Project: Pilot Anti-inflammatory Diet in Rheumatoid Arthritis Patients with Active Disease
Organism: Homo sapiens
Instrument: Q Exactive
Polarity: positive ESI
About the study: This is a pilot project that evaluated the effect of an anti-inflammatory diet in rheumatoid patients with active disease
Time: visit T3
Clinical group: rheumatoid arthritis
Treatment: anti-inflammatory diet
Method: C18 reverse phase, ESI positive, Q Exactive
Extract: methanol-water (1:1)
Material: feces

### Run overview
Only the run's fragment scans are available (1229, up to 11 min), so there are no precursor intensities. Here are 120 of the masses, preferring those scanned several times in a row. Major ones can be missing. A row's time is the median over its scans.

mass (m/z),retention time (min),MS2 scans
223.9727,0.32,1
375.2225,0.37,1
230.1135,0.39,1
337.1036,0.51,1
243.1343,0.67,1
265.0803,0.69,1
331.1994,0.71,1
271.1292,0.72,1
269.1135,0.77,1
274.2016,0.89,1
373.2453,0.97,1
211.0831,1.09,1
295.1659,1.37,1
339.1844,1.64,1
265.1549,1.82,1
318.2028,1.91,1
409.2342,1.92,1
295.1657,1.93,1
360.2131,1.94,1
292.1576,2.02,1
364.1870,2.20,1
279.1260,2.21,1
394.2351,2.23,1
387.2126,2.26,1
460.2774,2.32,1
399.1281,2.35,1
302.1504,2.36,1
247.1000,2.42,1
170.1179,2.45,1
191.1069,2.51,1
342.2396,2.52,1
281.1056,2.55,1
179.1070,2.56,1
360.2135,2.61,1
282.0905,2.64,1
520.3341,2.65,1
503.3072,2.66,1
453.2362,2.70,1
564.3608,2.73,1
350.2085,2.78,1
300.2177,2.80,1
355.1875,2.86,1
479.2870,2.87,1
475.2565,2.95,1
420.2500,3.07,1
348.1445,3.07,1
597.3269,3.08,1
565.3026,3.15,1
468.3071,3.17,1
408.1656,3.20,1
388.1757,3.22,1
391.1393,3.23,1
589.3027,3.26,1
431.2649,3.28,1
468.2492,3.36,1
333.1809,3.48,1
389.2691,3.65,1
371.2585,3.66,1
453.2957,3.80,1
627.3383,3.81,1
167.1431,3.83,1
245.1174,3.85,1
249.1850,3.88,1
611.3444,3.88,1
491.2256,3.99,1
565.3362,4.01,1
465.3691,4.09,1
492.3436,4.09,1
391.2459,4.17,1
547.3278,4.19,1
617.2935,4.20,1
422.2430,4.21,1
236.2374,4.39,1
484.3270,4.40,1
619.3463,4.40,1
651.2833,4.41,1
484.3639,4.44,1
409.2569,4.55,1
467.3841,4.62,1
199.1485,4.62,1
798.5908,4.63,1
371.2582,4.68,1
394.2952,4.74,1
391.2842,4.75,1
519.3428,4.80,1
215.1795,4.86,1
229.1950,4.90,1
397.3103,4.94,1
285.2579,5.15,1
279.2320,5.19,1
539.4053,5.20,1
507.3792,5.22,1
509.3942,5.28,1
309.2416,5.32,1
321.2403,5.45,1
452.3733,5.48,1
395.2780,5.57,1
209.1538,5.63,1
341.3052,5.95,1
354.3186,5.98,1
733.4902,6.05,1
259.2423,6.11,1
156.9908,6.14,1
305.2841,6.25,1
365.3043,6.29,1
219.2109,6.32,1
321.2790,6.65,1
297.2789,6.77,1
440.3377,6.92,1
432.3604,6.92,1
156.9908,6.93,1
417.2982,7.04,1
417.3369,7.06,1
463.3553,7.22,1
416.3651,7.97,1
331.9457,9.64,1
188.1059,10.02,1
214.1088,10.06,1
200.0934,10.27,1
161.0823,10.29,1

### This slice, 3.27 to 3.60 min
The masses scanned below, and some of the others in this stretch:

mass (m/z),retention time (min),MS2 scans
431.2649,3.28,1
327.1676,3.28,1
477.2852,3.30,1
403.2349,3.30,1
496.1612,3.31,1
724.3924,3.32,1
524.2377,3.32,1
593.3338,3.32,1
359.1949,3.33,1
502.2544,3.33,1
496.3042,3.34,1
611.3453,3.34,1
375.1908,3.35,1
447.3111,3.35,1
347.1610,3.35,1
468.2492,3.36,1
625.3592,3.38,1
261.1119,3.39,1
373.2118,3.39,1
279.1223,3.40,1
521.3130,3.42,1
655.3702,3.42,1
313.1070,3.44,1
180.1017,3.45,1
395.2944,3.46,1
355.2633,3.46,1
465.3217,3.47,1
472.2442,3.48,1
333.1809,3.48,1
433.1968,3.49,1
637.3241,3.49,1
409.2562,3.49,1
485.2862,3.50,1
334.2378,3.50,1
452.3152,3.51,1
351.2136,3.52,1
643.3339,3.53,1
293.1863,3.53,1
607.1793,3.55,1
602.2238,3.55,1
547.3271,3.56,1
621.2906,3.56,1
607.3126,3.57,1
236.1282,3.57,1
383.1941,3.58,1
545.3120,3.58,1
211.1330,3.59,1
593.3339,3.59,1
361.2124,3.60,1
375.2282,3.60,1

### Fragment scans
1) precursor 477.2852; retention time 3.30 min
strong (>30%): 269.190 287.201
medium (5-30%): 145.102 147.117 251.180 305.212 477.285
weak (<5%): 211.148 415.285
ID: C27H41O7+; most likely C27H40O7 as [M+H]+. No structure assigned.
Annotated peaks: m/z 477.285 C27H41O7+ precursor; m/z 415.285 C26H39O4+ (CH2O3 lost); m/z 305.212 C19H29O3+ (C8H12O4 lost); m/z 287.201 C19H27O2+ (C8H14O5 lost); m/z 269.190 C19H25O+; m/z 251.180 C19H23+; m/z 147.117 C11H15+; m/z 145.102 C11H13+

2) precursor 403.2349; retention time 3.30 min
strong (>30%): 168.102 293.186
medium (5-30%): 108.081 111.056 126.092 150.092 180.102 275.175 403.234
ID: Best ion formula, uncertain: C21H31N4O4+.
Annotated peaks: m/z 403.234 C21H31N4O4+ precursor; m/z 293.186 C16H25N2O3+ (C5H6N2O lost); m/z 180.102 C10H14NO2+; m/z 168.102 C9H14NO2+; m/z 150.092 C9H12NO+; m/z 126.092 C7H12NO+; m/z 111.056 C5H7N2O+; m/z 108.081 C7H10N+

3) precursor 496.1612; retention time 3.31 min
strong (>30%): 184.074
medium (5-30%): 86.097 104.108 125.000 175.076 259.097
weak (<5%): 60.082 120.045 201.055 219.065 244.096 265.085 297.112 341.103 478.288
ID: Fragments with one fitting formula: 104.108 C5H14NO+, 86.097 C5H12N+. Formula: undetermined. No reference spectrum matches.

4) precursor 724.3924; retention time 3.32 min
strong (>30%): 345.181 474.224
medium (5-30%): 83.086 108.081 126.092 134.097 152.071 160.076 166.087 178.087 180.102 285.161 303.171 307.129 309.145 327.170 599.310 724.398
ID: Best ion formula, uncertain: C38H54N5O9+.
Annotated peaks: m/z 724.398 C38H54N5O9+ precursor; m/z 599.310 C31H43N4O8+ (C7H11NO lost); m/z 474.224 C24H32N3O7+; m/z 345.181 C19H25N2O4+; m/z 309.145 C15H21N2O5+; m/z 307.129 C15H19N2O5+; m/z 303.171 C17H23N2O3+; m/z 285.161 C17H21N2O2+; m/z 180.102 C10H14NO2+; m/z 178.087 C10H12NO2+; m/z 166.087 C9H12NO2+; m/z 160.076 C10H10NO+; m/z 152.071 C8H10NO2+; m/z 134.097 C9H12N+; m/z 126.092 C7H12NO+; m/z 108.081 C7H10N+; m/z 83.086 C6H11+

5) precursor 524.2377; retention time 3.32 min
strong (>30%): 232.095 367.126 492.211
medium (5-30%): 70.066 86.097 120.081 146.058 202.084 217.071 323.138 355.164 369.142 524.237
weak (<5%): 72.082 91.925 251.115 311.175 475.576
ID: Mass differences fit CH4O to 492.211. Fragments with one fitting formula: 120.081 C8H10N+, 86.097 C5H12N+, 70.066 C4H8N+. Formula candidates: C26H35N3NaO7+ 0.08. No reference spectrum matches.

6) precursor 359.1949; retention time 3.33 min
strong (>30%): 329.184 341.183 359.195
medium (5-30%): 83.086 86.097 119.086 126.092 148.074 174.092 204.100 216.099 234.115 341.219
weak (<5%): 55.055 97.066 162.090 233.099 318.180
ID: C18H28N2NaO4+; most likely C18H28N2O4 as [M+Na]+. No structure assigned. This scan alone may not settle the call.
Annotated peaks: m/z 359.195 C18H28N2NaO4+ precursor; m/z 329.184 C17H26N2NaO3+ (CH2O lost); m/z 216.099 C11H15NNaO2+ (C7H13NO2 lost); m/z 204.100 C10H15NNaO2+ (C8H13NO2 lost); m/z 174.092 C11H12NO+ (C7H16NNaO3 lost); m/z 162.090 C8H13NNaO+ (C10H15NO3 lost); m/z 148.074 C7H11NNaO+; m/z 126.092 C7H12NO+; m/z 119.086 C9H11+; m/z 97.066 C6H9O+; m/z 86.097 C5H12N+; m/z 83.086 C6H11+; m/z 55.055 C4H7+

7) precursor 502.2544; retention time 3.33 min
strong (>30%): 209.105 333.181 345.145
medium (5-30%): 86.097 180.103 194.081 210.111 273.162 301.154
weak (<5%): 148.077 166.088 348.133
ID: Formula candidates: C22H42NNaO8P+ 0.10. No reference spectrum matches.

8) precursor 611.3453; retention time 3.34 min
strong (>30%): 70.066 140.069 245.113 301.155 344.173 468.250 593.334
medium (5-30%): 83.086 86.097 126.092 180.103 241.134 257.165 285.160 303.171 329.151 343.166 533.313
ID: Best ion formula, uncertain: C33H47N4O7+.
Annotated peaks: m/z 593.334 C33H45N4O6+ (H2O lost); m/z 533.313 C31H41N4O4+ (C2H6O3 lost); m/z 468.250 C26H34N3O5+ (C7H13NO2 lost); m/z 344.173 C16H26NO7+; m/z 343.166 C19H23N2O4+; m/z 329.151 C18H21N2O4+; m/z 303.171 C17H23N2O3+; m/z 301.155 C17H21N2O3+; m/z 257.165 C16H21N2O+; m/z 241.134 C15H17N2O+; m/z 180.103 C10H14NO2+; m/z 126.092 C7H12NO+; m/z 86.097 C5H12N+; m/z 83.086 C6H11+; m/z 70.066 C4H8N+

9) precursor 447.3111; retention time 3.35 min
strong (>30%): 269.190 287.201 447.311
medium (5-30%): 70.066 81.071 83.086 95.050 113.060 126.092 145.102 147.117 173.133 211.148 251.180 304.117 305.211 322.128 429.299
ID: C27H43O5+; most likely C27H42O5 as [M+H]+. No structure assigned. Likely class: Steroids and steroid derivatives.
Annotated peaks: m/z 447.311 C27H43O5+ precursor; m/z 305.211 C19H29O3+ (C8H14O2 lost); m/z 287.201 C19H27O2+ (C8H16O3 lost); m/z 269.190 C19H25O+ (C8H18O4 lost); m/z 211.148 C16H19+; m/z 173.133 C13H17+; m/z 147.117 C11H15+; m/z 145.102 C11H13+; m/z 113.060 C6H9O2+; m/z 95.050 C6H7O+; m/z 83.086 C6H11+; m/z 81.071 C6H9+

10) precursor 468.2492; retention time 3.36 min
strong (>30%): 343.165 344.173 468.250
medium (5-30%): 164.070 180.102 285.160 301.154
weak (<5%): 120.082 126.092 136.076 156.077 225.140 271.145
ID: Best ion formula, uncertain: C26H34N3O5+. This spectrum alone may not be enough to confirm it.
Annotated peaks: m/z 468.250 C26H34N3O5+ precursor; m/z 344.173 C19H24N2O4+•; m/z 343.165 C19H23N2O4+ (C7H11NO lost); m/z 285.160 C17H21N2O2+ (C9H13NO3 lost); m/z 271.145 C16H19N2O2+ (C10H15NO3 lost); m/z 225.140 C15H17N2+; m/z 180.102 C10H14NO2+; m/z 164.070 C9H10NO2+

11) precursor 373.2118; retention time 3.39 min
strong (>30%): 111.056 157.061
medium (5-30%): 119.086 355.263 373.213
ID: Formula candidates: C21H29N2O4+ 0.57. Top candidate: [M+H]+ of C21H28N2O4. Assuming C21H29N2O4+: peaks explained: 157.061 C6H9N2O3+, 119.086 C9H11+, 111.056 C5H7N2O+. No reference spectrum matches.

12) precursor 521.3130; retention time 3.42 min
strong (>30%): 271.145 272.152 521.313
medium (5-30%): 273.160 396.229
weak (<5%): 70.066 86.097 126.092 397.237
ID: Formula candidates: C30H41N4O4+ 0.12. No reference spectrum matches.

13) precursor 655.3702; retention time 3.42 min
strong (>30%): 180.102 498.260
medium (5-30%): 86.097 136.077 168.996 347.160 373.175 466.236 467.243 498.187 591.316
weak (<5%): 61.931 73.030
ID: Best ion formula, uncertain: C35H51N4O8+.
Annotated peaks: m/z 498.260 C27H36N3O6+ (C8H15NO2 lost); m/z 498.187 C25H28N3O8+ (C10H23N lost); m/z 466.236 C26H32N3O5+ (C9H19NO3 lost); m/z 347.160 C15H25NO8+•; m/z 180.102 C10H14NO2+; m/z 136.077 C8H10NO+; m/z 86.097 C5H12N+

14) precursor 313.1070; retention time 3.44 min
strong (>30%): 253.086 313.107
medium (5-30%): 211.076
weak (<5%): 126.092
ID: Best ion formula, uncertain: C18H17O5+.
Annotated peaks: m/z 313.107 C18H17O5+ precursor; m/z 253.086 C16H13O3+ (C2H4O2 lost); m/z 211.076 C14H11O2+ (C4H6O3 lost)
Possible structures for C18H16O5 [M+H]+ (probability): Combretastatin D-1, O=C1CCc2ccc(O)c(c2)Oc2ccc(cc2)C2OC2CO1 (0.26); O=C1CCc2ccc(O)c(c2)Oc2cccc(c2)C2OC2CO1 (0.04); none of these (0.70)

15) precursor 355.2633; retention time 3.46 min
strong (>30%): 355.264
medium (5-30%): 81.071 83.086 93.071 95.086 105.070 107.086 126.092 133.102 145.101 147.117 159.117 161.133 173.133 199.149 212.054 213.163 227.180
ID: Fragments with one fitting formula: 173.133 C13H17+, 161.133 C12H17+, 159.117 C12H15+, 147.117 C11H15+, 145.101 C11H13+, 133.102 C10H13+, 126.092 C7H12NO+, 107.086 C8H11+, 105.070 C8H9+, 95.086 C7H11+, 93.071 C7H9+, 83.086 C6H11+, 81.071 C6H9+. Formula: undetermined. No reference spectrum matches.

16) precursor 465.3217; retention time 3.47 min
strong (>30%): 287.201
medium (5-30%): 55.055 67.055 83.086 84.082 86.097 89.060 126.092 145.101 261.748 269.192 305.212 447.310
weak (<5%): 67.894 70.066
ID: Fragments with one fitting formula: 145.101 C11H13+, 126.092 C7H12NO+, 89.060 C4H9O2+, 83.086 C6H11+. Formula: undetermined. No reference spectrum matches.

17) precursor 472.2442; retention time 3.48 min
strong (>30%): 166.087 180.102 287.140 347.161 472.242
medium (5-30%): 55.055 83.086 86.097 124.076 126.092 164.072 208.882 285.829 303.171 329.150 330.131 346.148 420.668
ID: Fragments with one fitting formula: 126.092 C7H12NO+, 124.076 C7H10NO+, 86.097 C5H12N+, 83.086 C6H11+, 55.055 C4H7+. Formula candidates: C25H34N3O6+ 0.36. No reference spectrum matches.

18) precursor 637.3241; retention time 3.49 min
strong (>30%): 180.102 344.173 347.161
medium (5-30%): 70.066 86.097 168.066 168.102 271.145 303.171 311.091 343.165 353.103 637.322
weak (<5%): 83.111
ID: Fragments with one fitting formula: 168.066 C8H10NO3+, 86.097 C5H12N+, 70.066 C4H8N+. Formula: undetermined. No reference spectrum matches.

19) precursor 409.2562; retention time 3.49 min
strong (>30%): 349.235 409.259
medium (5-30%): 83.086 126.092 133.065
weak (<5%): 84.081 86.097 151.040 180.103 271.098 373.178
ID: Mass differences fit C2H4O2 to 349.235. Fragments with one fitting formula: 126.092 C7H12NO+, 86.097 C5H12N+, 84.081 C5H10N+, 83.086 C6H11+. Formula: undetermined. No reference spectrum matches.

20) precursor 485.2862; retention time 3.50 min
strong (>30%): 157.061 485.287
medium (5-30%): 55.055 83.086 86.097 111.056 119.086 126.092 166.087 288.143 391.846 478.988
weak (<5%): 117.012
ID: Best ion formula, uncertain: C24H41N2O8+. This scan alone may not settle the call.
Annotated peaks: m/z 485.287 C24H41N2O8+ precursor; m/z 166.087 C9H12NO2+; m/z 157.061 C6H9N2O3+; m/z 126.092 C7H12NO+; m/z 119.086 C9H11+; m/z 111.056 C5H7N2O+; m/z 86.097 C5H12N+; m/z 83.086 C6H11+; m/z 55.055 C4H7+

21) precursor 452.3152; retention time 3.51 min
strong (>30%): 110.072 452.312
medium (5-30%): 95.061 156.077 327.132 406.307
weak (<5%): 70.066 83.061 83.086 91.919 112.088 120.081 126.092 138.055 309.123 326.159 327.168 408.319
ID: Fragments with one fitting formula: 156.077 C6H10N3O2+, 138.055 C7H8NO2+, 126.092 C7H12NO+, 110.072 C5H8N3+, 95.061 C5H7N2+, 83.086 C6H11+, 83.061 C4H7N2+. Formula: undetermined. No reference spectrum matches.

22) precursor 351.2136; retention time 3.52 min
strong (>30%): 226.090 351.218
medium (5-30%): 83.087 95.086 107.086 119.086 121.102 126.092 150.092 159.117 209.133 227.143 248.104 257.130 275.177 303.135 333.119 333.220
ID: Fragments with one fitting formula: 159.117 C12H15+, 150.092 C9H12NO+, 126.092 C7H12NO+, 121.102 C9H13+, 119.086 C9H11+, 107.086 C8H11+, 95.086 C7H11+. Formula: undetermined. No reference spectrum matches.

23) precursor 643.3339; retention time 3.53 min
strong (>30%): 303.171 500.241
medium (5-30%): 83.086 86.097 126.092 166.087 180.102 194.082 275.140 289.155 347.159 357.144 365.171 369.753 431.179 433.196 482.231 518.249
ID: C33H47N4O9+; most likely C33H46N4O9 as [M+H]+. No structure assigned.
Annotated peaks: m/z 500.241 C26H34N3O7+ (C7H13NO2 lost); m/z 482.231 C26H32N3O6+ (C7H15NO3 lost); m/z 431.179 C17H27N4O9+; m/z 365.171 C18H25N2O6+; m/z 357.144 C19H21N2O5+; m/z 347.159 C15H25NO8+•; m/z 303.171 C17H23N2O3+; m/z 289.155 C16H21N2O3+; m/z 275.140 C15H19N2O3+; m/z 194.082 C10H12NO3+; m/z 180.102 C10H14NO2+; m/z 166.087 C9H12NO2+; m/z 126.092 C7H12NO+; m/z 86.097 C5H12N+; m/z 83.086 C6H11+

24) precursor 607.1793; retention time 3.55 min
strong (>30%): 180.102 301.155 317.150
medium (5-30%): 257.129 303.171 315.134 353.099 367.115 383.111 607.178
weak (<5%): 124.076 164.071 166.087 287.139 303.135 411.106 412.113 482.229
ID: Best ion formula, uncertain: C30H32NaO12+. Another ion of the same compound would help confirm this.

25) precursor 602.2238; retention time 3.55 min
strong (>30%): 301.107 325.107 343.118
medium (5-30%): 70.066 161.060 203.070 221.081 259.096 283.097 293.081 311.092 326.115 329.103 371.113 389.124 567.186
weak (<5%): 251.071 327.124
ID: C30H36NO12+; most likely C30H32O12 as [M+NH4]+. No structure assigned.
Annotated peaks: m/z 389.124 C20H21O8+; m/z 371.113 C20H19O7+; m/z 343.118 C19H19O6+; m/z 329.103 C18H17O6+; m/z 327.124 C19H19O5+; m/z 325.107 C19H17O5+; m/z 311.092 C18H15O5+; m/z 301.107 C17H17O5+; m/z 293.081 C18H13O4+; m/z 283.097 C17H15O4+; m/z 259.096 C15H15O4+; m/z 251.071 C16H11O3+; m/z 221.081 C12H13O4+; m/z 203.070 C12H11O3+; m/z 161.060 C10H9O2+

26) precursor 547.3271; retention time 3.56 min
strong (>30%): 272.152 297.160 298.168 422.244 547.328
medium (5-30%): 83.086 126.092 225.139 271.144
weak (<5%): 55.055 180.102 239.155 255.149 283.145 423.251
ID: Fragments with one fitting formula: 126.092 C7H12NO+, 83.086 C6H11+. Formula: undetermined. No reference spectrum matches.

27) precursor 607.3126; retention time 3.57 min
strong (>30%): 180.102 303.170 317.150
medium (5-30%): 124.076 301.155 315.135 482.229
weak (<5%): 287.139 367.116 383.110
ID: C33H43N4O7+; most likely C33H42N4O7 as [M+H]+. No structure assigned. Likely class: Tetrapyrroles and derivatives.
Annotated peaks: m/z 482.229 C26H32N3O6+ (C7H11NO lost); m/z 317.150 C17H21N2O4+; m/z 315.135 C17H19N2O4+; m/z 303.170 C17H23N2O3+; m/z 301.155 C17H21N2O3+; m/z 180.102 C10H14NO2+; m/z 124.076 C7H10NO+

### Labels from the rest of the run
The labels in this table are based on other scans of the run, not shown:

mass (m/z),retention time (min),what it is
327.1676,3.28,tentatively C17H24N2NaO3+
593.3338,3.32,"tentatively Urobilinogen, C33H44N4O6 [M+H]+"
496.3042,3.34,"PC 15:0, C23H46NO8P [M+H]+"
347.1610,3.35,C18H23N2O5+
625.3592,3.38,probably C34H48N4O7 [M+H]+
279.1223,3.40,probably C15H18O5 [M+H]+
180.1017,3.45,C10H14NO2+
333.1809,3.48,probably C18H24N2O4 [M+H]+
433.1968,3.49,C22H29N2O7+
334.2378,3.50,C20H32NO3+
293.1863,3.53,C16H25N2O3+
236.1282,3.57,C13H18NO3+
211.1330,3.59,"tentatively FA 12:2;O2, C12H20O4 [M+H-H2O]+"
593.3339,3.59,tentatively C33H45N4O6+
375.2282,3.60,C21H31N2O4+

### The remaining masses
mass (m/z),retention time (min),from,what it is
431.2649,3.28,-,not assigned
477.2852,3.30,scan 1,probably C27H40O7 [M+H]+
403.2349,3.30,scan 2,tentatively C21H31N4O4+
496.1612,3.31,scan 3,not assigned
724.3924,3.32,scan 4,tentatively C38H54N5O9+
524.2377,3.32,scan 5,not assigned
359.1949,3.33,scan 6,probably C18H28N2O4 [M+Na]+
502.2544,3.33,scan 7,not assigned
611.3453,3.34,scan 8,tentatively C33H47N4O7+
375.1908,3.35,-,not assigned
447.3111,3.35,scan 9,probably C27H42O5 [M+H]+
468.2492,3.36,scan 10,tentatively C26H34N3O5+
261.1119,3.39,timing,probably [M+H-H2O]+ of the molecule that gives 279.1223 (C15H18O5)
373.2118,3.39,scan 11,not assigned
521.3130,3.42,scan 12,not assigned
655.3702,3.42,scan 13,tentatively C35H51N4O8+
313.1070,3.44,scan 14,tentatively C18H17O5+
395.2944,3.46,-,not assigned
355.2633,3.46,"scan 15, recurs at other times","not assigned (perhaps background, or a peak's tail)"
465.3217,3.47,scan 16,not assigned
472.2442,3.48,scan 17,not assigned
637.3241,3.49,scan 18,not assigned
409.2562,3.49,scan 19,not assigned
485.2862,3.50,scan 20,tentatively C24H41N2O8+
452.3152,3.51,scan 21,not assigned
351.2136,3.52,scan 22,not assigned
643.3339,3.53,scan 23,probably C33H46N4O9 [M+H]+
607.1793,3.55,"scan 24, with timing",probably [M+Na]+ of the molecule that gives 602.2238 (C30H32O12)
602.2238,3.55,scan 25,probably C30H32O12 [M+NH4]+
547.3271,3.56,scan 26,not assigned
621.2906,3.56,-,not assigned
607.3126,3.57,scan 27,probably C33H42N4O7 [M+H]+
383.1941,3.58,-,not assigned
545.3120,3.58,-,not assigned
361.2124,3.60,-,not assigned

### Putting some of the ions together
- At 3.40 min, 2 masses probably come from one molecule, C15H18O5: 279.1223 [M+H]+ and 261.1119 [M+H-H2O]+.
- At 3.55 min, 2 masses probably come from one molecule, C30H32O12: 602.2238 [M+NH4]+ and 607.1793 [M+Na]+.